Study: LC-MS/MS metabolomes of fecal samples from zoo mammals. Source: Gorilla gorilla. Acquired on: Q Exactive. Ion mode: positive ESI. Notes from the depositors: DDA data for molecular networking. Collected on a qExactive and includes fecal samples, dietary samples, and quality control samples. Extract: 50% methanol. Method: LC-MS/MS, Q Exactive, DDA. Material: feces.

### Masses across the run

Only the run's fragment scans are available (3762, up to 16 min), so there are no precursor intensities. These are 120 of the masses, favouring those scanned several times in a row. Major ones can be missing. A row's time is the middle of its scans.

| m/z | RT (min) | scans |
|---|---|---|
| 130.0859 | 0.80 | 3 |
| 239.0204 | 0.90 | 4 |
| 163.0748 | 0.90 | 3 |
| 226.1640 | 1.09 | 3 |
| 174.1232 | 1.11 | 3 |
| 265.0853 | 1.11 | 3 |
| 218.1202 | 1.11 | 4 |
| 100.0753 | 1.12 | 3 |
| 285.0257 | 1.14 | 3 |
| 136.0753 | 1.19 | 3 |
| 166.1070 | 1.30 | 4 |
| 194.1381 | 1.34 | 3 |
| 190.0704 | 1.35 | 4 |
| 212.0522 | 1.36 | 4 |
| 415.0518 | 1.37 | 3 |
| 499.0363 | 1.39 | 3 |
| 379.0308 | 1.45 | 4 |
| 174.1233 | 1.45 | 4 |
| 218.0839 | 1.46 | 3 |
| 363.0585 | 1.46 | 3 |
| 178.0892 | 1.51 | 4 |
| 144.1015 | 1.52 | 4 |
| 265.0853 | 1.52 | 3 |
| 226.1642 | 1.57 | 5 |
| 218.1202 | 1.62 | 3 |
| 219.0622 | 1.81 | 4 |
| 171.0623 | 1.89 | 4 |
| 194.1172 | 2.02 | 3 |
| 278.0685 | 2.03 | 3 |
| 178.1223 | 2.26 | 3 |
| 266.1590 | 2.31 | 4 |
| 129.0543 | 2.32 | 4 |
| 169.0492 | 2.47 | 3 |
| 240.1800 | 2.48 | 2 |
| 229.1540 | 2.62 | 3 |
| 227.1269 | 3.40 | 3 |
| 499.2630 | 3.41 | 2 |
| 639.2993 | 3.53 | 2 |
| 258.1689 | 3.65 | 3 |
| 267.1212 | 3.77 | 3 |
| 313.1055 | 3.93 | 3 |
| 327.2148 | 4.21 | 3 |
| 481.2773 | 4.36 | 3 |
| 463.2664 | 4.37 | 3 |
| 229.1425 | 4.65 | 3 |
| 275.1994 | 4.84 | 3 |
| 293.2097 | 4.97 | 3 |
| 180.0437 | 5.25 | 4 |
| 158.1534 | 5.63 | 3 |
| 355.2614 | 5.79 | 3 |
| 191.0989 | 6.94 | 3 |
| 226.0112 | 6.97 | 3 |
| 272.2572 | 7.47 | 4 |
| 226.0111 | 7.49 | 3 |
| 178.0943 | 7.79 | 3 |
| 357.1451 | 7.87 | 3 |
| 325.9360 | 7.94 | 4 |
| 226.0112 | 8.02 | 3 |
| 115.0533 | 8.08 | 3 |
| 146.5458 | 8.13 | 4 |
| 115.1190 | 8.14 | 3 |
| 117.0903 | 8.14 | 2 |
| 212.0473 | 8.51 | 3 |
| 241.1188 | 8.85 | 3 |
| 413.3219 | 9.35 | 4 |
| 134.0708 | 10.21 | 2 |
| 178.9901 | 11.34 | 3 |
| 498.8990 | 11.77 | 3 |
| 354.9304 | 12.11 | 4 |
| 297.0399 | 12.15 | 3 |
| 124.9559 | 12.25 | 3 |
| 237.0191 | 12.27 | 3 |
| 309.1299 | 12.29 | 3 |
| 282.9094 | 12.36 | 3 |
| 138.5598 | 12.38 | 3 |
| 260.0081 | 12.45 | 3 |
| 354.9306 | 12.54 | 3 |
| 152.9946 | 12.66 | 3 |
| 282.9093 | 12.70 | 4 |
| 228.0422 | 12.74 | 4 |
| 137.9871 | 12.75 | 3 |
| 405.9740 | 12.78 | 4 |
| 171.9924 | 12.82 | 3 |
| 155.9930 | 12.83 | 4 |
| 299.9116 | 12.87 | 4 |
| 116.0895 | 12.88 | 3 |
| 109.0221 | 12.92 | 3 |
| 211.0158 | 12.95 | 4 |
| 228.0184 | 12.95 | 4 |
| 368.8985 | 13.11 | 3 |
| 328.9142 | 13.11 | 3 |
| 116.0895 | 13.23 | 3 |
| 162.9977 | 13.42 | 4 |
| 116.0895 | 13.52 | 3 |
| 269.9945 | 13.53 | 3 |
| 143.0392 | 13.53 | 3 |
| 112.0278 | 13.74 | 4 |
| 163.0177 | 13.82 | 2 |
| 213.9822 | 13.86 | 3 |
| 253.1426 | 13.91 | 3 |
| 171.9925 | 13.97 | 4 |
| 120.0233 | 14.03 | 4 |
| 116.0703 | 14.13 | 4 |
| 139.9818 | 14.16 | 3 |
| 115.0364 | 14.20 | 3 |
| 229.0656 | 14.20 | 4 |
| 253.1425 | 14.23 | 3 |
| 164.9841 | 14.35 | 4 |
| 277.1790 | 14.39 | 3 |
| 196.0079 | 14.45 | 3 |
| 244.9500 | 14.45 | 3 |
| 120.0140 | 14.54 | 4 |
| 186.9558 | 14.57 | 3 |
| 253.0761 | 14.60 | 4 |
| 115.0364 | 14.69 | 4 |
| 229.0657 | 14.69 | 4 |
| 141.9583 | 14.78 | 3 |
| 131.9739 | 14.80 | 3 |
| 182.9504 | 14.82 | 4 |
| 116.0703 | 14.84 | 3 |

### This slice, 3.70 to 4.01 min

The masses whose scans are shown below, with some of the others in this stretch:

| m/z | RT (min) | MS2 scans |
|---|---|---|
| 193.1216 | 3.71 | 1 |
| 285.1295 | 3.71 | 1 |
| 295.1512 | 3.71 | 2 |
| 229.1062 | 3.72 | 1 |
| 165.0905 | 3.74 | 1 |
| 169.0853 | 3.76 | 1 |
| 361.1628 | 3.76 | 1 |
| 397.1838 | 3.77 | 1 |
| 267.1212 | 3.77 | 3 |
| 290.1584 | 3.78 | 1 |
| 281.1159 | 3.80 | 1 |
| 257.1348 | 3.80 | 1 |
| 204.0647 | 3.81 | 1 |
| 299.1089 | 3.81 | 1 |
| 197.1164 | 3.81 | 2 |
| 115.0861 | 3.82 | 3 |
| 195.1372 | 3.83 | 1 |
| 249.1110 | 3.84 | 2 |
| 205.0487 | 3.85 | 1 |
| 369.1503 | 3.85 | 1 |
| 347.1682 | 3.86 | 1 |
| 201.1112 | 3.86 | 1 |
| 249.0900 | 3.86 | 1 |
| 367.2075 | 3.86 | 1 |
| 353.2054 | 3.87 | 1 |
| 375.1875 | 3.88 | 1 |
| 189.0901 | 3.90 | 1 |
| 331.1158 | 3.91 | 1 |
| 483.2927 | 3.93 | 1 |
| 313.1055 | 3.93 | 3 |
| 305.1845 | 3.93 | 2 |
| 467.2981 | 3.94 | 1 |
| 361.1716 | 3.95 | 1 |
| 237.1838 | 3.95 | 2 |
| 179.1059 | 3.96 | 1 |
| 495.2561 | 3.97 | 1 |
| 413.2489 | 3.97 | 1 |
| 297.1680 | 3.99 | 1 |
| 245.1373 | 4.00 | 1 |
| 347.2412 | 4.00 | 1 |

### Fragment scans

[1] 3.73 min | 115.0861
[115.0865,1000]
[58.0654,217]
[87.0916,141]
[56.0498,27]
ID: Tentatively 1,3-Dimethyl-2-imidazolidinone, CN1CCN(C)C1=O (C5H10N2O, [M+H]+). Confidence 0.68.
Structure candidates for C5H10N2O [M+H]+, most likely first: 1,3-Dimethyl-2-imidazolidinone, CN1CCN(C)C1=O (0.68); 1-methylpiperazin-2-one, CN1CCNCC1=O (0.07); not listed (0.25)

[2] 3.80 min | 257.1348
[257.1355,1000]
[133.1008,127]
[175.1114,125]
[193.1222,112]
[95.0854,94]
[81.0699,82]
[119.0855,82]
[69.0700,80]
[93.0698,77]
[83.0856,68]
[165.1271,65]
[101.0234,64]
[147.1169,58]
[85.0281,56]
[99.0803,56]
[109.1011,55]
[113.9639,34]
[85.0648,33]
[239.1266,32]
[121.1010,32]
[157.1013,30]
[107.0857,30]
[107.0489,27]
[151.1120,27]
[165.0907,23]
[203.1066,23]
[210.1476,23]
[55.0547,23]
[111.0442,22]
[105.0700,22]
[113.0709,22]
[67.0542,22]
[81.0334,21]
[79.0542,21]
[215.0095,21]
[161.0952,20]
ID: Fragments with one fitting formula: 133.1008 C10H13+, 119.0855 C9H11+, 95.0854 C7H11+, 81.0699 C6H9+, 69.0700 C5H9+.

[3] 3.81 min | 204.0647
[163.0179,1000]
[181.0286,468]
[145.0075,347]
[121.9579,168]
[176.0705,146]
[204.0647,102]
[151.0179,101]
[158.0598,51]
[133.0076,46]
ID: Probably not a sample metabolite as such: calcium adduct ion, CaC6H13N4Na+. Confidence 0.52.

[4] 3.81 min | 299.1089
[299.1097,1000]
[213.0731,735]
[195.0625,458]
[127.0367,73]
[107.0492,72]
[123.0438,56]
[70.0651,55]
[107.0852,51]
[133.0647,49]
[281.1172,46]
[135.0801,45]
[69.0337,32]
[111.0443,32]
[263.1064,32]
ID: Tentatively 3R-[3R-(3R-Hydroxybutyryloxy)-butyryloxy)buteric acid, CC(O)CC(=O)OC(C)CC(=O)OC(C)CC(=O)O (C12H20O7, [M+Na]+). Confidence 0.67.
Structure candidates for C12H20O7 [M+Na]+, most likely first: 3R-[3R-(3R-Hydroxybutyryloxy)-butyryloxy)buteric acid, CC(O)CC(=O)OC(C)CC(=O)OC(C)CC(=O)O (0.67); not listed (0.33)

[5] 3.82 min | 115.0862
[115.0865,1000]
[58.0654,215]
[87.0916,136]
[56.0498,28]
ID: Tentatively 1,3-Dimethyl-2-imidazolidinone, CN1CCN(C)C1=O (C5H10N2O, [M+H]+). Confidence 0.68.
Structure candidates for C5H10N2O [M+H]+, most likely first: 1,3-Dimethyl-2-imidazolidinone, CN1CCN(C)C1=O (0.68); 1-methylpiperazin-2-one, CN1CCNCC1=O (0.07); not listed (0.25)

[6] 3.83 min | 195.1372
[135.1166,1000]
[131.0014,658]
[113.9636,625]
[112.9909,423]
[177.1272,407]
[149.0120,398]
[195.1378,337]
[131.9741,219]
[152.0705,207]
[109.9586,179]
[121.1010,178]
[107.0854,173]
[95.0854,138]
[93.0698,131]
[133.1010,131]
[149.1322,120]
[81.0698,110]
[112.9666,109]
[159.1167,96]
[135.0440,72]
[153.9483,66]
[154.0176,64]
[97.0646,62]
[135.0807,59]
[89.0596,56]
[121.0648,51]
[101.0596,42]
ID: Likely formula C12H18O2 ([M+H]+, ion C12H19O2+).

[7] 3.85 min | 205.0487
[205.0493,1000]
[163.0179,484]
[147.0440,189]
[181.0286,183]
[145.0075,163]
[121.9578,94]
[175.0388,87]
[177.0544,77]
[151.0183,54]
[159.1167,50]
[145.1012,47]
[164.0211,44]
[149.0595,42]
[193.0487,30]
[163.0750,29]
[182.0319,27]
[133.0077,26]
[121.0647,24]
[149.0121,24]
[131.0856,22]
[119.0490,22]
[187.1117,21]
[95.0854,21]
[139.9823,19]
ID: Best ion formula, uncertain: C11H9O4+.

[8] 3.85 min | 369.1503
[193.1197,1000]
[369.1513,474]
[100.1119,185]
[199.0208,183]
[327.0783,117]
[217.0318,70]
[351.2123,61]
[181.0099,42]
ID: Likely formula C16H26O8 ([M+Na]+, ion C16H26NaO8+). Confidence 0.88.

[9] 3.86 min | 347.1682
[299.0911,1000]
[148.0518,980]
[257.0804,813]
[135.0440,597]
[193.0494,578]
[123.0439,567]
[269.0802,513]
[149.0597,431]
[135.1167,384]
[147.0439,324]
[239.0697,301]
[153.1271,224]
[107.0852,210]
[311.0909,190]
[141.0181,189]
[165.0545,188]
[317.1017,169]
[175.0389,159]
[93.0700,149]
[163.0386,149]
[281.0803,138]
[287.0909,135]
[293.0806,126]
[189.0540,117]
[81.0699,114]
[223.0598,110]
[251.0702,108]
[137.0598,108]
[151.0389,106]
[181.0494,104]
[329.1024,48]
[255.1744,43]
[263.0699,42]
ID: Comes out with scan 8, and the two masses fit one molecule, C16H26O8, as [M+Na]+ there and [M+H]+ here. So this ion is probably C16H27O8+.

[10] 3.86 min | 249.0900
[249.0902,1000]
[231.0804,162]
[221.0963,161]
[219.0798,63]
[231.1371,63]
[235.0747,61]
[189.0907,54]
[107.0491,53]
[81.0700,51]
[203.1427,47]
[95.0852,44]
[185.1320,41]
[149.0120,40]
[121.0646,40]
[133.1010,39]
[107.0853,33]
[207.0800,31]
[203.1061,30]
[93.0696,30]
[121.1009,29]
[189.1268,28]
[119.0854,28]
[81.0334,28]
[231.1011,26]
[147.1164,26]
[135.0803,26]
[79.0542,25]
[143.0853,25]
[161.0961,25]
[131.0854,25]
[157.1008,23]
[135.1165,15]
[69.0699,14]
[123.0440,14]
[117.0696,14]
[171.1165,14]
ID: Ion formula C17H13O2+; adduct and structure open.

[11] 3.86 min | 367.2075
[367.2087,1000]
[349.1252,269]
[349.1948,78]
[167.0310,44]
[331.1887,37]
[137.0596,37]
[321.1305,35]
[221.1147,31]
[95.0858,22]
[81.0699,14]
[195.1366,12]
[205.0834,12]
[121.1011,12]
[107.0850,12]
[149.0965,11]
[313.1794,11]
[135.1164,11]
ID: Best ion formula, uncertain: C18H32NaO6+.

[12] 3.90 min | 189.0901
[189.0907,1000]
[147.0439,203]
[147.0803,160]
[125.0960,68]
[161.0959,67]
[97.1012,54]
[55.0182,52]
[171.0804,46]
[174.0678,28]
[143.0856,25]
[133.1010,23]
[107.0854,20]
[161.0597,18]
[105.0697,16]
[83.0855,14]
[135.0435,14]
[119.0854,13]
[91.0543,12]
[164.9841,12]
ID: Ion formula C12H13O2+; adduct and structure open. Confidence 0.99.

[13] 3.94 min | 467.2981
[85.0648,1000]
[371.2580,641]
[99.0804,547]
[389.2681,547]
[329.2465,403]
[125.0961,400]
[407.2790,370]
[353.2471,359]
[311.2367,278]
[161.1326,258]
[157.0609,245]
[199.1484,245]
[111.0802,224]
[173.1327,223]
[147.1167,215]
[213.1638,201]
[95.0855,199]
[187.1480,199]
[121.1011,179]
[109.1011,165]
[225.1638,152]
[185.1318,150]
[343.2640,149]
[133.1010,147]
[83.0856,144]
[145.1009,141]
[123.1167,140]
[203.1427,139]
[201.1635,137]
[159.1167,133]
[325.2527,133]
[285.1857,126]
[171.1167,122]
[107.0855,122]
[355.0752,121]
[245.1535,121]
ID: Ion formula C26H43O7+; adduct and structure open. Confidence 0.93.

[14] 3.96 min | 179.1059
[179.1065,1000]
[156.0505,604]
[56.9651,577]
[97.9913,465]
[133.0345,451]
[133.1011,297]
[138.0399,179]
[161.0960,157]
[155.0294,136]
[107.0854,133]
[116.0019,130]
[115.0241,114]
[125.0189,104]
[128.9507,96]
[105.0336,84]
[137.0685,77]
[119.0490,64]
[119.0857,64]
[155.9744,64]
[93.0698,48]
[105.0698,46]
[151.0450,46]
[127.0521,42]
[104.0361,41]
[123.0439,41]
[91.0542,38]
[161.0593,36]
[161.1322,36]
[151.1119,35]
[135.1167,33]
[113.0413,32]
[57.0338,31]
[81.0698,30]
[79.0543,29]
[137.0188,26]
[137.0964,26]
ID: Likely formula C11H14O2 ([M+H]+, ion C11H15O2+). Some main peaks are unassigned, so the spectrum may be mixed.

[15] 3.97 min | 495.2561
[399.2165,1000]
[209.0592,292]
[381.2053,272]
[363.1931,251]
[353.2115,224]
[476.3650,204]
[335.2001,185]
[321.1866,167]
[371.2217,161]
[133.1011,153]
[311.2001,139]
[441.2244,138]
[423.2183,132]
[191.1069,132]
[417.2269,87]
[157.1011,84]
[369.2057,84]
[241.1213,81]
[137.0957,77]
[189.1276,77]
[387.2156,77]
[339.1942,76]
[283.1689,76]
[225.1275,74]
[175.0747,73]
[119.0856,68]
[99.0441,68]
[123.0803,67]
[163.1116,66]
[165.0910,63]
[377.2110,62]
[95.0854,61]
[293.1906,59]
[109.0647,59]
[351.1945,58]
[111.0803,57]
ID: Best ion formula, uncertain: C26H39O9+. Confidence 0.72.

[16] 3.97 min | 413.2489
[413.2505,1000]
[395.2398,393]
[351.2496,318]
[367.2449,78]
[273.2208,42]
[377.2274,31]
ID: Best ion formula, uncertain: C20H38NaO7+. Confidence 0.53.

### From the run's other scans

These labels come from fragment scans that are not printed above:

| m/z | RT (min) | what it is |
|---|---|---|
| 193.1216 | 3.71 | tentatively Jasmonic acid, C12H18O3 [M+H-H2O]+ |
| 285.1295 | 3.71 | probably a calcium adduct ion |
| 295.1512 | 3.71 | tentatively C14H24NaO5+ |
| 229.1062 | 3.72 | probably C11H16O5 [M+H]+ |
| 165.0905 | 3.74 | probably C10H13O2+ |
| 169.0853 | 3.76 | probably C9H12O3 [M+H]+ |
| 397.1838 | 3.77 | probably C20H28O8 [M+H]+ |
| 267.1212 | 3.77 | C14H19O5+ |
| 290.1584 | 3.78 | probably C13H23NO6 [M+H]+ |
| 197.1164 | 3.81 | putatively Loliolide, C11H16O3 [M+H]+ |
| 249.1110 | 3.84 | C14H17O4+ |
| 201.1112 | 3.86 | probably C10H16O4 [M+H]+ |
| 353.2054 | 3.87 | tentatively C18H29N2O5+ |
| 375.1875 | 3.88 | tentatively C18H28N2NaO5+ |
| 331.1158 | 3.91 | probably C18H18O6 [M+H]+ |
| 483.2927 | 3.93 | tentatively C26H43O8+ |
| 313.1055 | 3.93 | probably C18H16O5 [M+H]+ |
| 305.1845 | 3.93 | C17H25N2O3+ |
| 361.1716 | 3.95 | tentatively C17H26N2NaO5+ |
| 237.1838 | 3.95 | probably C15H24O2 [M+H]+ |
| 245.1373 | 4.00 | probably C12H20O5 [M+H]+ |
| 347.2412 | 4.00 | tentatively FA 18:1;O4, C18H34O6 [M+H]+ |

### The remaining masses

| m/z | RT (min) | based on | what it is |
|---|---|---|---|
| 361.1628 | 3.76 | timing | probably [M+H-2H2O]+ of the molecule that gives 397.1838 (C20H28O8) |
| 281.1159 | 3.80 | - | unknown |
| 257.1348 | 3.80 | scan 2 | unknown |
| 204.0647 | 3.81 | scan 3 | probably a calcium adduct ion |
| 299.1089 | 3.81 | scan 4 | tentatively 3R-[3R-(3R-Hydroxybutyryloxy)-butyryloxy)buteric acid, C12H20O7 [M+Na]+ |
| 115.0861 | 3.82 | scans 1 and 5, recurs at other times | tentatively 1,3-Dimethyl-2-imidazolidinone, C5H10N2O [M+H]+ (perhaps background, or a peak's tail) |
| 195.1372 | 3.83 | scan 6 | probably C12H18O2 [M+H]+ |
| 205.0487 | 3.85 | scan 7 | tentatively C11H9O4+ |
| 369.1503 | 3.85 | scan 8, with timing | probably [M+Na]+ of the molecule that gives 347.1682 (C16H26O8) |
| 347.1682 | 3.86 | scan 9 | probably C16H26O8 [M+H]+ |
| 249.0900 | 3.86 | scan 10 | probably C17H13O2+ |
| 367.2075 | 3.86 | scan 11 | tentatively C18H32NaO6+ |
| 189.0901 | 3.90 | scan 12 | C12H13O2+ |
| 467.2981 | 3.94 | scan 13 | C26H43O7+ |
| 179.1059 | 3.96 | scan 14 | probably C11H14O2 [M+H]+ (the spectrum may be mixed) |
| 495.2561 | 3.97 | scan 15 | tentatively C26H39O9+ |
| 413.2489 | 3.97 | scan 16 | tentatively C20H38NaO7+ |
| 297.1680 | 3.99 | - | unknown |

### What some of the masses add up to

- At 3.77 min, 2 masses probably come from one molecule, C20H28O8: 397.1838 [M+H]+ and 361.1628 [M+H-2H2O]+.
- At 3.86 min, 2 masses probably come from one molecule, C16H26O8: 347.1682 [M+H]+ and 369.1503 [M+Na]+.